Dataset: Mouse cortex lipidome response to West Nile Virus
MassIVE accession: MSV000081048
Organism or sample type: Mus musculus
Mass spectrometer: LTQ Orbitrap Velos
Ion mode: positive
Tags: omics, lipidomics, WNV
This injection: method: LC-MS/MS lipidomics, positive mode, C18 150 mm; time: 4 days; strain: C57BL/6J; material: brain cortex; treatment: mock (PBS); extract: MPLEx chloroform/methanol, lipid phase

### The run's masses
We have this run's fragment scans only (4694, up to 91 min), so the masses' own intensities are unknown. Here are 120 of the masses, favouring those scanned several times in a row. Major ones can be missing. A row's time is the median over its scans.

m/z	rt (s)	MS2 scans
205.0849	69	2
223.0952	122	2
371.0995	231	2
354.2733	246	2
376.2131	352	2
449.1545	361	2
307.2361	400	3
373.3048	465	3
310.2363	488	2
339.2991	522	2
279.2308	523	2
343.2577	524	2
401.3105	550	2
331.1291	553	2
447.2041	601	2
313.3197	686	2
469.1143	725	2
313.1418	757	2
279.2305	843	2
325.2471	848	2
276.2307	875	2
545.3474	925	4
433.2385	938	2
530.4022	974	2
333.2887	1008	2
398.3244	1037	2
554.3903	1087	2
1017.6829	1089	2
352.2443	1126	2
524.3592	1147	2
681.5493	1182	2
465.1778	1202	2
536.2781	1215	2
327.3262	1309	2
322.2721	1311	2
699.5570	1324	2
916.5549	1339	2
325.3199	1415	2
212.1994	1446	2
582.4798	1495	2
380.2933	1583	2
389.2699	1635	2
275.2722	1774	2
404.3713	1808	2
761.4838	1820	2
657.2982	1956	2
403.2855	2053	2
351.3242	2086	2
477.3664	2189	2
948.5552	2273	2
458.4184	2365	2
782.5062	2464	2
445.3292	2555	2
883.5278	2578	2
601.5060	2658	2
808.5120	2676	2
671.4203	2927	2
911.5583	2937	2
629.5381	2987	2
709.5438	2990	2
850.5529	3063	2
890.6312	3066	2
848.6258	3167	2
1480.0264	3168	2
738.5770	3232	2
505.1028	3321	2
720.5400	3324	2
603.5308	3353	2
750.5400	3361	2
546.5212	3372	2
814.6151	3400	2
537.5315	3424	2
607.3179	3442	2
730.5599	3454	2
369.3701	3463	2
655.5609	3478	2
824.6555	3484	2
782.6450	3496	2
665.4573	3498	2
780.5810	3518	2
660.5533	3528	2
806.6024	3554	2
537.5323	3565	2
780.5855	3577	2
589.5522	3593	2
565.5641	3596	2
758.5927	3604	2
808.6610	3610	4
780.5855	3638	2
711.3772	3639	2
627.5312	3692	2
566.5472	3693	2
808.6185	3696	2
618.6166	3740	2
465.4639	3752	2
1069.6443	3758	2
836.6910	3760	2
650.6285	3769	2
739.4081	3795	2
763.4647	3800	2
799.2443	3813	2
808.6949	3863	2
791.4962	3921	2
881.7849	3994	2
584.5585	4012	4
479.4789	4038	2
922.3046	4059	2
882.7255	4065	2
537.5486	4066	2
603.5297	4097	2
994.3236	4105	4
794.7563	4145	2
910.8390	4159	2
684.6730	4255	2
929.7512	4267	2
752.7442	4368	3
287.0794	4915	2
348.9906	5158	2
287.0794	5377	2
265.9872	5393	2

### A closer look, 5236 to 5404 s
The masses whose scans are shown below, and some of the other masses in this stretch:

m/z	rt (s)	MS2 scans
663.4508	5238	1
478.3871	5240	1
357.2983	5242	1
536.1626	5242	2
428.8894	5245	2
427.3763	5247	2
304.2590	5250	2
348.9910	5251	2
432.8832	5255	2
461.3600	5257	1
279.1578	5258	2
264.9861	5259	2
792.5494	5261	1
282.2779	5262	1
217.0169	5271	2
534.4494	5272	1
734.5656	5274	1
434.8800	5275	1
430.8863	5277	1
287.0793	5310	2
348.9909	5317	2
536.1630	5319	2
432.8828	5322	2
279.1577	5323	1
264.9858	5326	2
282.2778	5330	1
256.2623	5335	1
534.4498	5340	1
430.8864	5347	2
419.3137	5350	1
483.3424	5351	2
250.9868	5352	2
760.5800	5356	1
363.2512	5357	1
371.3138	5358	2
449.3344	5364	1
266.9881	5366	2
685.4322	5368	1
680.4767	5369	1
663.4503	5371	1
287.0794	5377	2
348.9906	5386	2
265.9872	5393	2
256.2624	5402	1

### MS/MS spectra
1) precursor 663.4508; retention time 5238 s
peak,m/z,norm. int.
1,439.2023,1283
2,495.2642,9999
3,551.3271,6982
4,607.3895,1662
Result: Likely Tris(2,4-di-tert-butylphenyl)phosphate, CC(C)(C)c1ccc(OP(=O)(Oc2ccc(C(C)(C)C)cc2C(C)(C)C)Oc2ccc(C(C)(C)C)cc2C(C)(C)C)c(C(C)(C)C)c1 (C42H63O4P, [M+H]+).
Structure candidates for C42H63O4P [M+H]+, most likely first: Tris(2,4-di-tert-butylphenyl)phosphate, CC(C)(C)c1ccc(OP(=O)(Oc2ccc(C(C)(C)C)cc2C(C)(C)C)Oc2ccc(C(C)(C)C)cc2C(C)(C)C)c(C(C)(C)C)c1: 80% | tris(3,5-ditert-butylphenyl) phosphate, CC(C)(C)c1cc(OP(=O)(Oc2cc(C(C)(C)C)cc(C(C)(C)C)c2)Oc2cc(C(C)(C)C)cc(C(C)(C)C)c2)cc(C(C)(C)C)c1: 4% | not listed: 16%
Peak formulas, by exact mass: 607.3895: C38H56O4P+ (C4H8 lost) | 551.3271: C34H48O4P+ | 495.2642: C30H40O4P+ | 439.2023: C26H32O4P+

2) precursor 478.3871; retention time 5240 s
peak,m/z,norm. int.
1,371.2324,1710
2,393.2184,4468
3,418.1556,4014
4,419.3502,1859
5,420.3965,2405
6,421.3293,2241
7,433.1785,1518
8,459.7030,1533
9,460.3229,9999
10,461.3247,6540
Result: Tentative composition C29H52NO4+.

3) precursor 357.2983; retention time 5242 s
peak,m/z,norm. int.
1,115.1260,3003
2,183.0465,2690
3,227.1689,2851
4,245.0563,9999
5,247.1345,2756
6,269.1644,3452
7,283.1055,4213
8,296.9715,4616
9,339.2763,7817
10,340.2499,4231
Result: Tentative composition C21H41O4+. This scan alone may not settle the call. Some main peaks are unassigned, so the spectrum may be mixed.

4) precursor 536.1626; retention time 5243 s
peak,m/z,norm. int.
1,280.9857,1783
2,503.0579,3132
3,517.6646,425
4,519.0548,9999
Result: Likely siloxane background ion. This scan alone may not settle the call.

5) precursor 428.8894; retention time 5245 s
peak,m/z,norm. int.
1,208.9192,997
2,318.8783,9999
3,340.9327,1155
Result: Likely Tris(1,3-dichloro-2-propyl) phosphate, O=P(OC(CCl)CCl)(OC(CCl)CCl)OC(CCl)CCl (C9H15Cl6O4P, [M+H]+). Class: Organic phosphoric acids and derivatives. This scan alone may not settle the call.
Structure candidates for C9H15Cl6O4P [M+H]+, most likely first: Tris(1,3-dichloro-2-propyl) phosphate, O=P(OC(CCl)CCl)(OC(CCl)CCl)OC(CCl)CCl: 75% | not listed: 25%
Peak formulas, by exact mass: 318.8783: C7H9Cl6O+

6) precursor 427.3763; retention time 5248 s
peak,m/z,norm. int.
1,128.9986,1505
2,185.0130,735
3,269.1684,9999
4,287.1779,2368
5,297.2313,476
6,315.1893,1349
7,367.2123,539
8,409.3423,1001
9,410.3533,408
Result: Ion formula C26H51O4+; adduct and structure open. This scan alone may not settle the call. Some main peaks are unassigned, so the spectrum may be mixed.

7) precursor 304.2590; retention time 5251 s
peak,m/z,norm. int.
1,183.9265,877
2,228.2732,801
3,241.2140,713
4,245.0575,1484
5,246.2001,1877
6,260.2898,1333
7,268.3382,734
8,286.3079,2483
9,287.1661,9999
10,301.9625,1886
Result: Ion formula C18H35NNaO+; adduct and structure open. Another ion of the same compound would help confirm this. Some main peaks are unassigned, so the spectrum may be mixed.

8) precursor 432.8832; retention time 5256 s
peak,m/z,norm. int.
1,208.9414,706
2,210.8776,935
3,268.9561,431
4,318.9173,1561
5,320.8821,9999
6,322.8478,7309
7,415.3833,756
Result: Likely inorganic or metal-containing ion.

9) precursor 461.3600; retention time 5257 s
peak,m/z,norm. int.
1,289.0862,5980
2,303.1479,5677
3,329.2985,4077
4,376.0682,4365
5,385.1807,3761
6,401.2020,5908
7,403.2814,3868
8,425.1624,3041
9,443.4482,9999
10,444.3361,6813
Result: Tentative composition C29H49O4+. This scan alone may not settle the call. Some main peaks are unassigned, so the spectrum may be mixed.

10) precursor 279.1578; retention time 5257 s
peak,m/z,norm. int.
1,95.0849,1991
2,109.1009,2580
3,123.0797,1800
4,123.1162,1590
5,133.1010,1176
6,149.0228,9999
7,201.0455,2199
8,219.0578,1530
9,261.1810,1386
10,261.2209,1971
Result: C16H23O4+; most likely C16H22O4 as [M+H]+. No structure assigned. Class: Benzene and substituted derivatives.
Structure candidates for C16H22O4 [M+H]+, most likely first: Dibutyl phthalate, CCCCOC(=O)c1ccccc1C(=O)OCCCC: 8% | Diisobutyl phthalate, CC(C)COC(=O)c1ccccc1C(=O)OCC(C)C: 3% | not listed: 89%
Peak formulas, by exact mass: 149.0228: C8H5O3+ | 133.1010: C10H13+ | 123.1162: C9H15+ | 123.0797: C8H11O+ | 109.1009: C8H13+ | 95.0849: C7H11+

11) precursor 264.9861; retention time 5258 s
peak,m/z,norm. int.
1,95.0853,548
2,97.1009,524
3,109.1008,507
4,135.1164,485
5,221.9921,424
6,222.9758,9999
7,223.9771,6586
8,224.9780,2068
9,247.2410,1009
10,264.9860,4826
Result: Mass differences fit C2H2O to 222.9758. No formula scored well. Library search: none.

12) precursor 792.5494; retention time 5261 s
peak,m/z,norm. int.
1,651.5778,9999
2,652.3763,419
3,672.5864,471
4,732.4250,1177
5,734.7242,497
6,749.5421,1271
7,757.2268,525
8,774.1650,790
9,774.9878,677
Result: Tentative composition C45H79NO8P+.

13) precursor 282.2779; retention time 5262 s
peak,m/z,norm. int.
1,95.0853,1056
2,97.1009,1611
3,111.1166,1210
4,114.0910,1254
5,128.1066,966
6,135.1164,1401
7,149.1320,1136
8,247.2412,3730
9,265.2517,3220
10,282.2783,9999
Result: Tentatively the lipid FA 18:1 amide (C18H35NO, [M+H]+).
Peak formulas, by exact mass: 282.2783: precursor | 265.2517: C18H33O+ (NH3 lost) | 247.2412: C18H31+ (H2O + NH3 lost) | 149.1320: C11H17+ | 135.1164: C10H15+ | 128.1066: C7H14NO+ | 114.0910: C6H12NO+ | 111.1166: C8H15+ | 97.1009: C7H13+ | 95.0853: C7H11+

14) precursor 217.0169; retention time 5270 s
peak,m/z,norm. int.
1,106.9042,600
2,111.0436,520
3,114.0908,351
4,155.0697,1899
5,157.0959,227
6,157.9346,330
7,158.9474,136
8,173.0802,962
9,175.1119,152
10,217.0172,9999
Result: Low-mass fragments fit 111.0436 C6H7O2+. No formula scored well. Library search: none.

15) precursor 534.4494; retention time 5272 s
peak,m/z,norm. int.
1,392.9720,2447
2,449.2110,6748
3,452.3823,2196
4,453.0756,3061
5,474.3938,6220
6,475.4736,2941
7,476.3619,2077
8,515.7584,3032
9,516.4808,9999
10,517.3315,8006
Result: Tentative composition C33H60NO4+. This scan alone may not settle the call. Some main peaks are unassigned, so the spectrum may be mixed.

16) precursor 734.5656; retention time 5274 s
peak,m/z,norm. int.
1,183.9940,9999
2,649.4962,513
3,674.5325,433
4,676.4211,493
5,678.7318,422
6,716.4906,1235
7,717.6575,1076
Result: Ion formula C40H81NO8P+; adduct and structure open.

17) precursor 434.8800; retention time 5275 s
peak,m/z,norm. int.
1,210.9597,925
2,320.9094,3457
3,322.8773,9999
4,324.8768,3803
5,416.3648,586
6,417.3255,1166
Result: Likely inorganic or metal-containing ion.

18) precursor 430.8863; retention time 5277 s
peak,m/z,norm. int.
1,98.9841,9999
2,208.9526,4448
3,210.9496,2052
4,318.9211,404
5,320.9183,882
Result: Likely inorganic or metal-containing ion.

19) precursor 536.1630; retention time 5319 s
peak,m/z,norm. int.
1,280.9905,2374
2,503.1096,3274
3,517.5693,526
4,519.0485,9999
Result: Likely siloxane background ion. This scan alone may not settle the call.

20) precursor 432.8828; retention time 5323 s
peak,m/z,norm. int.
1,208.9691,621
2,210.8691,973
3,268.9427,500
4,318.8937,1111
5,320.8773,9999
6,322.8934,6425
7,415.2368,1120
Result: Likely inorganic or metal-containing ion. This scan alone may not settle the call.

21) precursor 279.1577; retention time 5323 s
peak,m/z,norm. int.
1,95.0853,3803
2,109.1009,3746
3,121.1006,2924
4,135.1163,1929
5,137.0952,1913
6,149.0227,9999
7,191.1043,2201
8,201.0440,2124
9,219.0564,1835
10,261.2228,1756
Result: [M+H]+ of C16H22O4; a weak lead is Dibutyl phthalate, CCCCOC(=O)c1ccccc1C(=O)OCCCC or something close to it. Class: Benzene and substituted derivatives.
Structure candidates for C16H22O4 [M+H]+, most likely first: Dibutyl phthalate, CCCCOC(=O)c1ccccc1C(=O)OCCCC: 7% | Octyl hydrogen phthalate, CCCCCCCCOC(=O)c1ccccc1C(=O)O: 3% | not listed: 90%
Peak formulas, by exact mass: 149.0227: C8H5O3+ | 137.0952: C9H13O+ | 135.1163: C10H15+ | 121.1006: C9H13+ | 109.1009: C8H13+ | 95.0853: C7H11+

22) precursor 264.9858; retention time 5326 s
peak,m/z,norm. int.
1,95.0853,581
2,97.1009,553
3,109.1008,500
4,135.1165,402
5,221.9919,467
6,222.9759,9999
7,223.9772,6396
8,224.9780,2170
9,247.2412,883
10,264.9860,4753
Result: Mass differences fit C2H2O to 222.9759. No formula scored well. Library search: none.

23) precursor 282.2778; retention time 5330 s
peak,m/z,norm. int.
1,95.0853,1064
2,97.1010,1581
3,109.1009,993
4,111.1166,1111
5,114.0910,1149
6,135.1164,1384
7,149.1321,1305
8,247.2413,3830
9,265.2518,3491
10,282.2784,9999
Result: Tentatively the lipid FA 18:1 amide (C18H35NO, [M+H]+).
Peak formulas, by exact mass: 282.2784: precursor | 265.2518: C18H33O+ (NH3 lost) | 247.2413: C18H31+ (H2O + NH3 lost) | 149.1321: C11H17+ | 135.1164: C10H15+ | 114.0910: C6H12NO+ | 111.1166: C8H15+ | 109.1009: C8H13+ | 97.1010: C7H13+ | 95.0853: C7H11+

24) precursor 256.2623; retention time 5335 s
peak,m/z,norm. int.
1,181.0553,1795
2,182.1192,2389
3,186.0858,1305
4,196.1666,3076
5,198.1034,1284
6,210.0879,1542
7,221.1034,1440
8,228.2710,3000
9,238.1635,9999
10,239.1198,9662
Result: Tentative composition C16H34NO+. Some main peaks are unassigned, so the spectrum may be mixed.

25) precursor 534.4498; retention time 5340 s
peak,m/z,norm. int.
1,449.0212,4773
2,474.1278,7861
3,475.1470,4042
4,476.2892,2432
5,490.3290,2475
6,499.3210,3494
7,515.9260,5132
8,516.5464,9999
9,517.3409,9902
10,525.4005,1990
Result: Tentative composition C33H60NO4+. This scan alone may not settle the call. Some main peaks are unassigned, so the spectrum may be mixed.

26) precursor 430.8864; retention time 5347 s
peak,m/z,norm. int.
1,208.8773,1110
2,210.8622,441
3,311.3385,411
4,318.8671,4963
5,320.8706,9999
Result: Likely inorganic or metal-containing ion. This scan alone may not settle the call.

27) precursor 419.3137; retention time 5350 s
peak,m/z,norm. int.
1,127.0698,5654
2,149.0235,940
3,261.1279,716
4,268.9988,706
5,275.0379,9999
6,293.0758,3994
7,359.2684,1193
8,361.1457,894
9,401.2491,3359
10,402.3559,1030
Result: Tentative composition C26H43O4+. Some main peaks are unassigned, so the spectrum may be mixed.

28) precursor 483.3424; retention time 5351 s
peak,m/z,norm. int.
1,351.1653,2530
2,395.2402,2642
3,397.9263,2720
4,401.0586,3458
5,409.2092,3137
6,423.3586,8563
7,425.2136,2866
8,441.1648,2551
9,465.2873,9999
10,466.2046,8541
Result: Ion formula C29H48NaO4+; adduct and structure open. This scan alone may not settle the call.

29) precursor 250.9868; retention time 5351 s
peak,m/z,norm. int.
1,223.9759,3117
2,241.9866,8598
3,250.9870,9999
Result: Likely inorganic or metal-containing ion.

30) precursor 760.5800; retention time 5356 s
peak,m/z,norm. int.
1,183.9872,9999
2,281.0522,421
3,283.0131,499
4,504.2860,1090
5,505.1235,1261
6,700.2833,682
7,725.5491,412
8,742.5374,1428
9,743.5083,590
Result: Tentative composition C42H83NO8P+.

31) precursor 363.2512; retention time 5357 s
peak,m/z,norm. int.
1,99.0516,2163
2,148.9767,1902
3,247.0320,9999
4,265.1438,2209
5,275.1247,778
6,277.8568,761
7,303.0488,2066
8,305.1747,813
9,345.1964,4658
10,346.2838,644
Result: Tentative composition C22H35O4+. Some main peaks are unassigned, so the spectrum may be mixed.

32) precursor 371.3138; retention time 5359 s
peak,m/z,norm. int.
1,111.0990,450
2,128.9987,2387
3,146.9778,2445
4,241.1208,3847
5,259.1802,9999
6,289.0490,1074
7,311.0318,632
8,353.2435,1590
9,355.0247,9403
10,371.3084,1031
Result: Ion formula C22H43O4+; adduct and structure open. This scan alone may not settle the call. Some main peaks are unassigned, so the spectrum may be mixed.

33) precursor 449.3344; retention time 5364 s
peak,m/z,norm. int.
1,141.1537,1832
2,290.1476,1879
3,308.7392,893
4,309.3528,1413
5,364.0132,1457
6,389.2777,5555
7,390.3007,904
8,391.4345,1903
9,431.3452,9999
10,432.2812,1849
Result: Tentative composition C26H45N2O4+. This scan alone may not settle the call.

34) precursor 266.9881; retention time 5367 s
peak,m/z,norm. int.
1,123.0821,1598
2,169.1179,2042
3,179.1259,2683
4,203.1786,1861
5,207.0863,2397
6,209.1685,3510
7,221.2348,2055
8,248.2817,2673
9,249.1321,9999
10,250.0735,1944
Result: Likely inorganic or metal-containing ion. This scan alone may not settle the call.

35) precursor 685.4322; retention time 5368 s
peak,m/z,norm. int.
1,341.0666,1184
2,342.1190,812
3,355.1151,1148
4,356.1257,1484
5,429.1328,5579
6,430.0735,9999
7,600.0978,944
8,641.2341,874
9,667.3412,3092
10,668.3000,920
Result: Ion formula C42H63NaO4P+; adduct and structure open. Another ion of the same compound would help confirm this.

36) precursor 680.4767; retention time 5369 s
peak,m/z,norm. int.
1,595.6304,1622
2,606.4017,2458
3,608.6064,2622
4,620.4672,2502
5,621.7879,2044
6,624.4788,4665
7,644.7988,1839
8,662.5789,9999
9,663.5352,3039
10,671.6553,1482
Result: Ion formula C42H67NO4P+; adduct and structure open. Another ion of the same compound would help confirm this. Some main peaks are unassigned, so the spectrum may be mixed.

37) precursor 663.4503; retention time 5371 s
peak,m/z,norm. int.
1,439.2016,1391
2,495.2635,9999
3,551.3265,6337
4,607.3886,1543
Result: Likely Tris(2,4-di-tert-butylphenyl)phosphate, CC(C)(C)c1ccc(OP(=O)(Oc2ccc(C(C)(C)C)cc2C(C)(C)C)Oc2ccc(C(C)(C)C)cc2C(C)(C)C)c(C(C)(C)C)c1 (C42H63O4P, [M+H]+). Class: Organic phosphoric acids and derivatives.
Structure candidates for C42H63O4P [M+H]+, most likely first: Tris(2,4-di-tert-butylphenyl)phosphate, CC(C)(C)c1ccc(OP(=O)(Oc2ccc(C(C)(C)C)cc2C(C)(C)C)Oc2ccc(C(C)(C)C)cc2C(C)(C)C)c(C(C)(C)C)c1: 80% | tris(3,5-ditert-butylphenyl) phosphate, CC(C)(C)c1cc(OP(=O)(Oc2cc(C(C)(C)C)cc(C(C)(C)C)c2)Oc2cc(C(C)(C)C)cc(C(C)(C)C)c2)cc(C(C)(C)C)c1: 4% | not listed: 16%
Peak formulas, by exact mass: 607.3886: C38H56O4P+ (C4H8 lost) | 551.3265: C34H48O4P+ | 495.2635: C30H40O4P+ | 439.2016: C26H32O4P+

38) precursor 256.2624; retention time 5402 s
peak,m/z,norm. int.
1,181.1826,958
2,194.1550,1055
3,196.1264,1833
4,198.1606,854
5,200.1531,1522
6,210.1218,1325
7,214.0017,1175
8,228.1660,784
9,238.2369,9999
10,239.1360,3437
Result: Tentative composition C16H34NO+. Some main peaks are unassigned, so the spectrum may be mixed.

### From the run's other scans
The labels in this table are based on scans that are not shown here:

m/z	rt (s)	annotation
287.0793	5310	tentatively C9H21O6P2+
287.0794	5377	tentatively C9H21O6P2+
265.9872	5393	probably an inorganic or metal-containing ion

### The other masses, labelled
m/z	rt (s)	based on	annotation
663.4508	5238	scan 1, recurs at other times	likely Tris(2,4-di-tert-butylphenyl)phosphate, C42H63O4P [M+H]+, usually a lab contaminant (perhaps background, or a peak's tail)
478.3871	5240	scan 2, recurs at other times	tentatively C29H52NO4+ (perhaps background, or a peak's tail)
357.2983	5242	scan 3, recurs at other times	tentatively C21H41O4+ (the spectrum may be mixed) (perhaps background, or a peak's tail)
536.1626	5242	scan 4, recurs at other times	probably a siloxane background ion (perhaps background, or a peak's tail)
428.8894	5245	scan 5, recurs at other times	likely Tris(1,3-dichloro-2-propyl) phosphate, C9H15Cl6O4P [M+H]+, usually a lab contaminant (perhaps background, or a peak's tail)
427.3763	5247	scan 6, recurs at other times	probably C26H51O4+ (the spectrum may be mixed) (perhaps background, or a peak's tail)
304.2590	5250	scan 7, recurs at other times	probably C18H35NNaO+ (the spectrum may be mixed) (perhaps background, or a peak's tail)
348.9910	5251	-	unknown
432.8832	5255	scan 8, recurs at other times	probably an inorganic or metal-containing ion (perhaps background, or a peak's tail)
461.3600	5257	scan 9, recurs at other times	tentatively C29H49O4+ (the spectrum may be mixed) (perhaps background, or a peak's tail)
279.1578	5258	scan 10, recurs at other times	probably C16H22O4 [M+H]+ (perhaps background, or a peak's tail)
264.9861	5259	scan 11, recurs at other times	unknown (perhaps background, or a peak's tail)
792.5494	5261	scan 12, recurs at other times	tentatively C45H79NO8P+ (perhaps background, or a peak's tail)
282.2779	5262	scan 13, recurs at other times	tentatively FA 18:1 amide, C18H35NO [M+H]+, usually a lab contaminant (perhaps background, or a peak's tail)
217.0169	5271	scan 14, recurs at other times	unknown (perhaps background, or a peak's tail)
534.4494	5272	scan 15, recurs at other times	tentatively C33H60NO4+ (the spectrum may be mixed) (perhaps background, or a peak's tail)
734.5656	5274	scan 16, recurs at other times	probably C40H81NO8P+ (perhaps background, or a peak's tail)
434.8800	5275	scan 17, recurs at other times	probably an inorganic or metal-containing ion (perhaps background, or a peak's tail)
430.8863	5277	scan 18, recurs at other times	probably an inorganic or metal-containing ion (perhaps background, or a peak's tail)
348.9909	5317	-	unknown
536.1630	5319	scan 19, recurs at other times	probably a siloxane background ion (perhaps background, or a peak's tail)
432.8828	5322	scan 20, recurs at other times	probably an inorganic or metal-containing ion (perhaps background, or a peak's tail)
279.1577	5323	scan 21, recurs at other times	tentatively Dibutyl phthalate or an isomer, C16H22O4 [M+H]+, usually a lab contaminant (perhaps background, or a peak's tail)
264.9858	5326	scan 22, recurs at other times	unknown (perhaps background, or a peak's tail)
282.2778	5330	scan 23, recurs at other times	tentatively FA 18:1 amide, C18H35NO [M+H]+, usually a lab contaminant (perhaps background, or a peak's tail)
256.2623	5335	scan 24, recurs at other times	tentatively C16H34NO+ (the spectrum may be mixed) (perhaps background, or a peak's tail)
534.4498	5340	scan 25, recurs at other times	tentatively C33H60NO4+ (the spectrum may be mixed) (perhaps background, or a peak's tail)
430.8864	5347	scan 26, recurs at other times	probably an inorganic or metal-containing ion (perhaps background, or a peak's tail)
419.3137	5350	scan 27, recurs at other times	tentatively C26H43O4+ (the spectrum may be mixed) (perhaps background, or a peak's tail)
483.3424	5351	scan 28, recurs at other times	probably C29H48NaO4+ (perhaps background, or a peak's tail)
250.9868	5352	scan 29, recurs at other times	probably an inorganic or metal-containing ion (perhaps background, or a peak's tail)
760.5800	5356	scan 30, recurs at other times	tentatively C42H83NO8P+ (perhaps background, or a peak's tail)
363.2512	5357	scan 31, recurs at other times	tentatively C22H35O4+ (the spectrum may be mixed) (perhaps background, or a peak's tail)
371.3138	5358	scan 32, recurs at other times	probably C22H43O4+ (the spectrum may be mixed) (perhaps background, or a peak's tail)
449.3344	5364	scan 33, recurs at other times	tentatively C26H45N2O4+ (perhaps background, or a peak's tail)
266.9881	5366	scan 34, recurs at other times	probably an inorganic or metal-containing ion (perhaps background, or a peak's tail)
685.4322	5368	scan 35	probably C42H63NaO4P+
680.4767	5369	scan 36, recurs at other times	probably C42H67NO4P+ (the spectrum may be mixed) (perhaps background, or a peak's tail)
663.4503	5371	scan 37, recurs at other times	likely Tris(2,4-di-tert-butylphenyl)phosphate, C42H63O4P [M+H]+, usually a lab contaminant (perhaps background, or a peak's tail)
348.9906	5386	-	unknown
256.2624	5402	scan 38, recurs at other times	tentatively C16H34NO+ (the spectrum may be mixed) (perhaps background, or a peak's tail)